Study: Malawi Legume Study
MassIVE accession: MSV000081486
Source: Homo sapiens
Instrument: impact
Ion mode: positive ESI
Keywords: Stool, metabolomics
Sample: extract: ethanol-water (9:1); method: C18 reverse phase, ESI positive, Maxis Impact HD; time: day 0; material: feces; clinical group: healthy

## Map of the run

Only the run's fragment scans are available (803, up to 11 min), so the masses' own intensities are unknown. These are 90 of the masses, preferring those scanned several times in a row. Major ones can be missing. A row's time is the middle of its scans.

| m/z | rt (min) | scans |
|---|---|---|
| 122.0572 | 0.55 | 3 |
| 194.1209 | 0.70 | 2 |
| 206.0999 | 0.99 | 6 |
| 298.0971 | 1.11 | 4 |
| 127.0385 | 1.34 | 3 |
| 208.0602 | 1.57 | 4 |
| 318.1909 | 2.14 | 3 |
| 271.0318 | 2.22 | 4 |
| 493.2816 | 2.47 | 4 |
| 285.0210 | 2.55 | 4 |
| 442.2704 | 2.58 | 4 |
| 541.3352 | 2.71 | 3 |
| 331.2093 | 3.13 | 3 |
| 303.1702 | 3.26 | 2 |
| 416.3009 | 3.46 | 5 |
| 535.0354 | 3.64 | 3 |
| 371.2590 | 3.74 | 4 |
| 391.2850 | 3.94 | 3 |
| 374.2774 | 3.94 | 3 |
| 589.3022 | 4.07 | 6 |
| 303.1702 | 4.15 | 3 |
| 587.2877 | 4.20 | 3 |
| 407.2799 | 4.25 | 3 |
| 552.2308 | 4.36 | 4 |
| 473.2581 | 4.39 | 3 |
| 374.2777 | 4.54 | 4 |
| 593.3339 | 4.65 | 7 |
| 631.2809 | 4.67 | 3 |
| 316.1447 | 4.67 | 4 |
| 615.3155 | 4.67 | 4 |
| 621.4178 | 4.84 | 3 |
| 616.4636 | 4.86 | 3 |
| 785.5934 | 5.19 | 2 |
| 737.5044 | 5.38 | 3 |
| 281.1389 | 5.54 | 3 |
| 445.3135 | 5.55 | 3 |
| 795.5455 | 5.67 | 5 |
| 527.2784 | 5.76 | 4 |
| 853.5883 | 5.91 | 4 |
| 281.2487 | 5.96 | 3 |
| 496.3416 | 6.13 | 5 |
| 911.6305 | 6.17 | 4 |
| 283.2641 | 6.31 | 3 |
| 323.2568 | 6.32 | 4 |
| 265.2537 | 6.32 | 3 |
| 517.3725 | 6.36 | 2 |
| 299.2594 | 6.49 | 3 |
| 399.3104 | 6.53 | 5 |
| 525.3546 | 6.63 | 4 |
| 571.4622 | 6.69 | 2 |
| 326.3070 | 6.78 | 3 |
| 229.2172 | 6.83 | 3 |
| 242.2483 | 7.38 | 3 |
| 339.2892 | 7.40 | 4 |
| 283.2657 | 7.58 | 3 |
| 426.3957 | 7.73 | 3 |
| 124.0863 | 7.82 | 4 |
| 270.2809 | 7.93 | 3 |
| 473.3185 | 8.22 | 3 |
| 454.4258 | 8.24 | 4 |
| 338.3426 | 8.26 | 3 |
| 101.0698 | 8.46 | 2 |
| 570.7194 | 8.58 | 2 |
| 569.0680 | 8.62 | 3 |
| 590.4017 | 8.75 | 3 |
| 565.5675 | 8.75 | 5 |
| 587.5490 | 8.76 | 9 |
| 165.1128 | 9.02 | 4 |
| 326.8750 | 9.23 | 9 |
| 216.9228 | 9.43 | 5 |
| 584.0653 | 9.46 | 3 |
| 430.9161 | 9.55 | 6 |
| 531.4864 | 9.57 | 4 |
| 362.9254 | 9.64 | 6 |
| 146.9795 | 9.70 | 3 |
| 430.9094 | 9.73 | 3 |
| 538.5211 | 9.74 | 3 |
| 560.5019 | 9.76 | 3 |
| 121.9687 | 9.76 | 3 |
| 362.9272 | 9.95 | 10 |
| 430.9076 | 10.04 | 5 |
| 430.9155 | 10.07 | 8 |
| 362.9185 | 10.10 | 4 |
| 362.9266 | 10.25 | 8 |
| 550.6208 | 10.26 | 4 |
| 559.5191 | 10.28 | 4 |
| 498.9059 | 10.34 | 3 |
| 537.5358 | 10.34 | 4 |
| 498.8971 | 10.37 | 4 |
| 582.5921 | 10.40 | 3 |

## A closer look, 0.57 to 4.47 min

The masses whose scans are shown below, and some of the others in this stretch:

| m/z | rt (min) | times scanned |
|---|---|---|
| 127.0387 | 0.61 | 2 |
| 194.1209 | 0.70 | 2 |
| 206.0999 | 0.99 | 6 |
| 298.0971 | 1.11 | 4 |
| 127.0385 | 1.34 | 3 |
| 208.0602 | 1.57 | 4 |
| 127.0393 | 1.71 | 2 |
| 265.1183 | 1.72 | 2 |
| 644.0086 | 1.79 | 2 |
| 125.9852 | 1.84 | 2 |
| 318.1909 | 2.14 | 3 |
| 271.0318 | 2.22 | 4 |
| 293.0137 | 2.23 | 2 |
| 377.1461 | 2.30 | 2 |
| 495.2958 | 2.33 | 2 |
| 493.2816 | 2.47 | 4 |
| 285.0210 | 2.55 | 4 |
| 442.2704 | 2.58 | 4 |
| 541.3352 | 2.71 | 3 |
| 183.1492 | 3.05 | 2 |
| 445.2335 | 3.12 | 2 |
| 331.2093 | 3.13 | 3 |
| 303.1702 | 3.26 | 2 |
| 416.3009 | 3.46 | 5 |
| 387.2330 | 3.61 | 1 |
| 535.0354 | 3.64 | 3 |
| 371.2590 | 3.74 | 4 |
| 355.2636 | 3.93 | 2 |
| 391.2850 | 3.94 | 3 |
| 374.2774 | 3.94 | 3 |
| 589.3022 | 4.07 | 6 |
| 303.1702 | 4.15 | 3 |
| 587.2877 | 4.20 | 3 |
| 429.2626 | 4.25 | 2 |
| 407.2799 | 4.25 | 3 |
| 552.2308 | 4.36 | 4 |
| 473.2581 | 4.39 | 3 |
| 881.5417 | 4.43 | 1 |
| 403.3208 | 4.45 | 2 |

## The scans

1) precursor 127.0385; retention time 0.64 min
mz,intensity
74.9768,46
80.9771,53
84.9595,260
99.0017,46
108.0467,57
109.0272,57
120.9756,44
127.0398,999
Ion formula probably C6H7O3+.

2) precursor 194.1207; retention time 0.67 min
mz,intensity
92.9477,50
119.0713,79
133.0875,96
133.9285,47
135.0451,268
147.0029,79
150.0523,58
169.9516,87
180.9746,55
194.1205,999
Ion formula probably C8H20NO2S+. This ion alone may not settle the call.

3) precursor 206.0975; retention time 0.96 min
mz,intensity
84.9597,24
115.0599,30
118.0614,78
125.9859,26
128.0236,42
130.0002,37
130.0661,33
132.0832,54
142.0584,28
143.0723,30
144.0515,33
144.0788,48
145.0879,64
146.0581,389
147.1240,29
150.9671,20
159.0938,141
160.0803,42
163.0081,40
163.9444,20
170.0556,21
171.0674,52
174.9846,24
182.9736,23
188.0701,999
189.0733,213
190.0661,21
Ion formula probably C15H12N+. May be an in-source fragment. Some main peaks are unassigned, so the spectrum may be mixed.

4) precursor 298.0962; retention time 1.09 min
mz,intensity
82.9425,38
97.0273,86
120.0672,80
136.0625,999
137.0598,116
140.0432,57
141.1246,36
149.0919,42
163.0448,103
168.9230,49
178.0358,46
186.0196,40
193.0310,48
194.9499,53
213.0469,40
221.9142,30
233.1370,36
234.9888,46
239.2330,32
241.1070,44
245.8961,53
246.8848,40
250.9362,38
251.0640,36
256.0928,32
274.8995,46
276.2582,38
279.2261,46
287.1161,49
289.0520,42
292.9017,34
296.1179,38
Tentatively 5'-methylthioadenosine, CSCC1OC(n2cnc3c(N)ncnc32)C(O)C1O (C11H15N5O3S, [M+H]+). Class: 5'-deoxyribonucleosides.
Annotated peaks:
- m/z 136.0625 C5H6N5+
- m/z 137.0598 C8H9O2+
- m/z 149.0919 C5H13N2O3+
- m/z 178.0358 C6H4N5O2+
Structure candidates for C11H15N5O3S [M+H]+, most likely first:
- 56% 5'-methylthioadenosine, CSCC1OC(n2cnc3c(N)ncnc32)C(O)C1O
- 7% CC1(n2cnc3c(N)ncnc32)OC(CO)C(O)C1S
- 7% CSC1C(O)C(CO)OC1n1cnc2c(N)ncnc21
- 30% something else

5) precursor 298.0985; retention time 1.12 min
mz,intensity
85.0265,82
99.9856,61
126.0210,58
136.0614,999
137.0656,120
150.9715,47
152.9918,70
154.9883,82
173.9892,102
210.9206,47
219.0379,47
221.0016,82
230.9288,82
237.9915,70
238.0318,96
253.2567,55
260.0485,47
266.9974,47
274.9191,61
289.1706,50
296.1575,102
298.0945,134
Tentatively 5'-methylthioadenosine, CSCC1OC(n2cnc3c(N)ncnc32)C(O)C1O (C11H15N5O3S, [M+H]+). This scan alone may not settle the call.
Annotated peaks:
- m/z 99.9856 C3H2NOS+
- m/z 136.0614 C5H6N5+
- m/z 298.0945 C11H16N5O3S+ precursor
Structure candidates for C11H15N5O3S [M+H]+, most likely first:
- 54% 5'-methylthioadenosine, CSCC1OC(n2cnc3c(N)ncnc32)C(O)C1O
- 14% CSC1C(O)C(CO)OC1n1cnc2c(N)ncnc21
- 6% CC1(n2cnc3c(N)ncnc32)OC(CO)C(O)C1S
- 26% something else

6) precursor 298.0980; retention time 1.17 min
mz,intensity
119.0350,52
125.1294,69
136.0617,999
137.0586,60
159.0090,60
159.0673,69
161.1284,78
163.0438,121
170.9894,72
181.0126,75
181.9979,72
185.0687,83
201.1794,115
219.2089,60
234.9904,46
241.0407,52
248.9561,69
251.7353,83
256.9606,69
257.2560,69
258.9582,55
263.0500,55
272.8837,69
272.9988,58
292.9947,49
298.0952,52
Tentatively 5'-methylthioadenosine, CSCC1OC(n2cnc3c(N)ncnc32)C(O)C1O or a related isomer (C11H15N5O3S, [M+H]+).
Annotated peaks:
- m/z 119.0350 C5H3N4+
- m/z 136.0617 C5H6N5+
- m/z 159.0673 C8H7N4+
- m/z 163.0438 C6H11O3S+
- m/z 241.0407 C8H9N4O3S+ (loss of C3H7N)
- m/z 298.0952 C11H16N5O3S+ precursor
Structure candidates for C11H15N5O3S [M+H]+, most likely first:
- 36% 5'-methylthioadenosine, CSCC1OC(n2cnc3c(N)ncnc32)C(O)C1O
- 10% CSC1C(O)C(CO)OC1n1cnc2c(N)ncnc21
- 6% CC1(n2cnc3c(N)ncnc32)OC(CO)C(O)C1S
- 48% something else

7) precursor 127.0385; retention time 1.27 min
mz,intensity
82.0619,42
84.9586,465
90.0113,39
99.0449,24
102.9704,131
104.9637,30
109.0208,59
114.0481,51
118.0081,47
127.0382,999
Ion formula probably C6H7O3+. This scan alone may not settle the call.

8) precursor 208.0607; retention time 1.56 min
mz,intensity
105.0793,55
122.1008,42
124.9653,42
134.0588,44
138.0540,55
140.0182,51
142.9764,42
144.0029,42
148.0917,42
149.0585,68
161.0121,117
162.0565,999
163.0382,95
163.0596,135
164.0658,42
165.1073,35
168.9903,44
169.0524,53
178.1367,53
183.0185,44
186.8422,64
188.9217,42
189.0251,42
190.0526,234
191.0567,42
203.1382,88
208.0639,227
The ion is C10H10NO4+. This scan alone may not settle the call.

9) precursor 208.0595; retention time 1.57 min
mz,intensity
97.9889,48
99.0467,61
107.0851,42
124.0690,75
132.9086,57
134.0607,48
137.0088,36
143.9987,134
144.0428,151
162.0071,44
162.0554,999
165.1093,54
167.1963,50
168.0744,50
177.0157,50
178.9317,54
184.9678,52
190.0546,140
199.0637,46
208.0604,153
C10H10NO4+; most likely C10H9NO4 as [M+H]+. No structure assigned. This scan alone may not settle the call.
Annotated peaks:
- m/z 134.0607 C8H8NO+ (loss of C2H2O3)
- m/z 162.0554 C9H8NO2+ (loss of CH2O2)
- m/z 208.0604 C10H10NO4+ precursor

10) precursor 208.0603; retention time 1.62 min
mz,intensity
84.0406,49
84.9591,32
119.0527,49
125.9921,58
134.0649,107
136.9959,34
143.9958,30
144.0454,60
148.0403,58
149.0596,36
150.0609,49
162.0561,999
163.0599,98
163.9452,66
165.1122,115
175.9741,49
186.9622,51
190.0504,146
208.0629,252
C10H10NO4+; most likely C10H9NO4 as [M+H]+. No structure assigned. This scan alone may not settle the call.
Annotated peaks:
- m/z 144.0454 C9H6NO+ (loss of CH2O2 + H2O)
- m/z 148.0403 C8H6NO2+ (loss of C2H4O2)
- m/z 162.0561 C9H8NO2+ (loss of CH2O2)
- m/z 190.0504 C10H8NO3+ (loss of H2O)
- m/z 208.0629 C10H10NO4+ precursor

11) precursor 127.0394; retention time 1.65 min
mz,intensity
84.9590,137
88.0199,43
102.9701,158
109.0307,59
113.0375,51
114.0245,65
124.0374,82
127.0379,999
Ion formula probably C6H7O3+. The call may need more than this one scan.

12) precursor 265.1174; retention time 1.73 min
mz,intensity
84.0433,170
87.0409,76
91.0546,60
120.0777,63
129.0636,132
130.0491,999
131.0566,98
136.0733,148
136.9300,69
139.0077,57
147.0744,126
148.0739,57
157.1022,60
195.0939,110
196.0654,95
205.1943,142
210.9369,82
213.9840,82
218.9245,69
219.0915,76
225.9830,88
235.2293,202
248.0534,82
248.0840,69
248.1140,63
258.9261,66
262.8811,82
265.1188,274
Tentatively Phenylacetylglutamine, NC(=O)CCC(NC(=O)Cc1ccccc1)C(=O)O (C13H16N2O4, [M+H]+). Class: Carboxylic acids and derivatives.
Annotated peaks:
- m/z 84.0433 C4H6NO+
- m/z 91.0546 C7H7+
- m/z 130.0491 C5H8NO3+
- m/z 157.1022 C12H13+
- m/z 265.1188 C13H17N2O4+ precursor
Structure candidates for C13H16N2O4 [M+H]+, most likely first:
- 56% Phenylacetylglutamine, NC(=O)CCC(NC(=O)Cc1ccccc1)C(=O)O
- 44% something else

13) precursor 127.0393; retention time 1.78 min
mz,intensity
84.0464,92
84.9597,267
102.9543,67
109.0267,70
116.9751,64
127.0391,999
Ion formula probably C6H7O3+.

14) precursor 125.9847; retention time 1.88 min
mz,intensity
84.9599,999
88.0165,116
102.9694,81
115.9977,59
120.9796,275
Likely calcium adduct ion: CaC3H4NO2+.

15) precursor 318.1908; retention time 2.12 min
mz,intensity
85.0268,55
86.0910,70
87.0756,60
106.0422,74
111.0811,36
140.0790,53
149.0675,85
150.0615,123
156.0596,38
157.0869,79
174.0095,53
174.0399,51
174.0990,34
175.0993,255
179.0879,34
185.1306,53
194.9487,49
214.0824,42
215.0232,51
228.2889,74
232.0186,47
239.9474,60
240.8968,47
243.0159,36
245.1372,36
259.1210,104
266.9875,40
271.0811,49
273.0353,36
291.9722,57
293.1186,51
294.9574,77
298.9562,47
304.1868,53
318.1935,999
The ion is C15H28NO6+. This scan alone may not settle the call.

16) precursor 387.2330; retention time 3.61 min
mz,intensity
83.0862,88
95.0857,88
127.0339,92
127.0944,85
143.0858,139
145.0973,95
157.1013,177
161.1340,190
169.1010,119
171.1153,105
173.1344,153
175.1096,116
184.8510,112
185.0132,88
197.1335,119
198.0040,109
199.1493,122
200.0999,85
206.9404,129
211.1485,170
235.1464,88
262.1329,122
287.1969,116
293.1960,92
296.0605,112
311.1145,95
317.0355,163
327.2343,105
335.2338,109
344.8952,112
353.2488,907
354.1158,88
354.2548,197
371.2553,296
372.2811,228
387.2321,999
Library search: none. Formula: undetermined. By mass alone: 169.1010 C13H13+, 157.1013 C12H13+, 143.0858 C11H11+, 95.0857 C7H11+, 83.0862 C6H11+.

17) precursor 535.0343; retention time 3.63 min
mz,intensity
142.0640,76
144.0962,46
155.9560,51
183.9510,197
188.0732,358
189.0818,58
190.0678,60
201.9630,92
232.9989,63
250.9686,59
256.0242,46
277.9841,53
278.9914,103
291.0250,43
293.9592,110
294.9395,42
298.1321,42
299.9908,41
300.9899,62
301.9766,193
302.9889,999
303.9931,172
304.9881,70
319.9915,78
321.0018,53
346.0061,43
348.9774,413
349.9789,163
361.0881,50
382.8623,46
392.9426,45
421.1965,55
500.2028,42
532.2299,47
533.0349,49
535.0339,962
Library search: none. Formula candidates: C14H21N2O16P2+, score 0.08.

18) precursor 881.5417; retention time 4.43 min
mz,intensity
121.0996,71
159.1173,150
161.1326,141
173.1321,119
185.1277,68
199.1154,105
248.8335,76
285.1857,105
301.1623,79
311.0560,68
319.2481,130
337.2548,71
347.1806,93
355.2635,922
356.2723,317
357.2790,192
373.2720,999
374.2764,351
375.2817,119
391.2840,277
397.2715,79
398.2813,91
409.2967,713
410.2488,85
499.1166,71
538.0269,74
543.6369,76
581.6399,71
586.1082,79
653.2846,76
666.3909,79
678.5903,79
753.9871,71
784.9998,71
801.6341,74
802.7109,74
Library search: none. Formula: undetermined. By mass alone: 161.1326 C12H17+, 159.1173 C12H15+.

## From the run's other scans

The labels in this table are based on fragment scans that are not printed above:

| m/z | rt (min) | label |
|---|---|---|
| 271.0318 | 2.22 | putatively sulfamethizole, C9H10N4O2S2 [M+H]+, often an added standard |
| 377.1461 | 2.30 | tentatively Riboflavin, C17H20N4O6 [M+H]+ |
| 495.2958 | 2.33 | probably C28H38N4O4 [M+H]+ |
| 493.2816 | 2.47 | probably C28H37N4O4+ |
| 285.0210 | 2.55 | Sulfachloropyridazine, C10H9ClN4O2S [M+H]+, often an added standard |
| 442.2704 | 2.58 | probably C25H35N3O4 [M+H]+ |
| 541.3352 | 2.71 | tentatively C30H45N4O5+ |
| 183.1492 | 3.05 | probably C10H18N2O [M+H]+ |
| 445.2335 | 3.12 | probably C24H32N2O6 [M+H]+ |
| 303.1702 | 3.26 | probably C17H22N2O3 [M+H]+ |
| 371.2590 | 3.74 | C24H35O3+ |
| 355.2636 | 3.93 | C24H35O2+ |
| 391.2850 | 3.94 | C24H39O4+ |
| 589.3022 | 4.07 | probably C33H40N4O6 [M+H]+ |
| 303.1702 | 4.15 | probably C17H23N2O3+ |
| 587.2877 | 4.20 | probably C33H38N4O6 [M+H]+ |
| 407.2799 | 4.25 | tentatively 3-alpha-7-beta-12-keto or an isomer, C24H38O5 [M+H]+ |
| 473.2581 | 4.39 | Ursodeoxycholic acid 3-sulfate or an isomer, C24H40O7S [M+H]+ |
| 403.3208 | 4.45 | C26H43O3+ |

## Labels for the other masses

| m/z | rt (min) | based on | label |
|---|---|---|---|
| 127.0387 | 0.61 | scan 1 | tentatively C6H7O3+ |
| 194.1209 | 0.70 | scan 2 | tentatively C8H20NO2S+ |
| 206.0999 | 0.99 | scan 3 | tentatively C15H12N+ (the spectrum may be mixed) |
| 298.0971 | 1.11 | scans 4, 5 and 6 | tentatively 5'-methylthioadenosine, C11H15N5O3S [M+H]+ |
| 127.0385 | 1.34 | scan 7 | tentatively C6H7O3+ |
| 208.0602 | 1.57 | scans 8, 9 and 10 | probably C10H9NO4 [M+H]+ |
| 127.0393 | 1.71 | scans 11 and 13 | tentatively C6H7O3+ |
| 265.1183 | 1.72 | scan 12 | tentatively Phenylacetylglutamine, C13H16N2O4 [M+H]+ |
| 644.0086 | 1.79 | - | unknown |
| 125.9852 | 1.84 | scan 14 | probably a calcium adduct ion |
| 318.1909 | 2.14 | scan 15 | probably C15H28NO6+ |
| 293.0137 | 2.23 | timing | probably [M+Na]+ of the molecule that gives 271.0318 (putatively sulfamethizole), often an added standard |
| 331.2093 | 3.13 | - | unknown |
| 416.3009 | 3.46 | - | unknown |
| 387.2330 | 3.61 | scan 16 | unknown |
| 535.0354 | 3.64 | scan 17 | unknown |
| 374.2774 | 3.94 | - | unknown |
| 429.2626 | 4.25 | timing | probably [M+Na]+ of the molecule that gives 407.2799 (tentatively 3-alpha-7-beta-12-keto or an isomer) |
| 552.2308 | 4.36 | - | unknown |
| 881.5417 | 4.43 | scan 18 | unknown |

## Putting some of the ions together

- At 2.22 min, 2 masses probably come from one molecule, putatively sulfamethizole (C9H10N4O2S2), often an added standard: 271.0318 [M+H]+ and 293.0137 [M+Na]+.
- At 4.25 min, 2 masses probably come from one molecule, tentatively 3-alpha-7-beta-12-keto or an isomer (C24H38O5): 407.2799 [M+H]+ and 429.2626 [M+Na]+.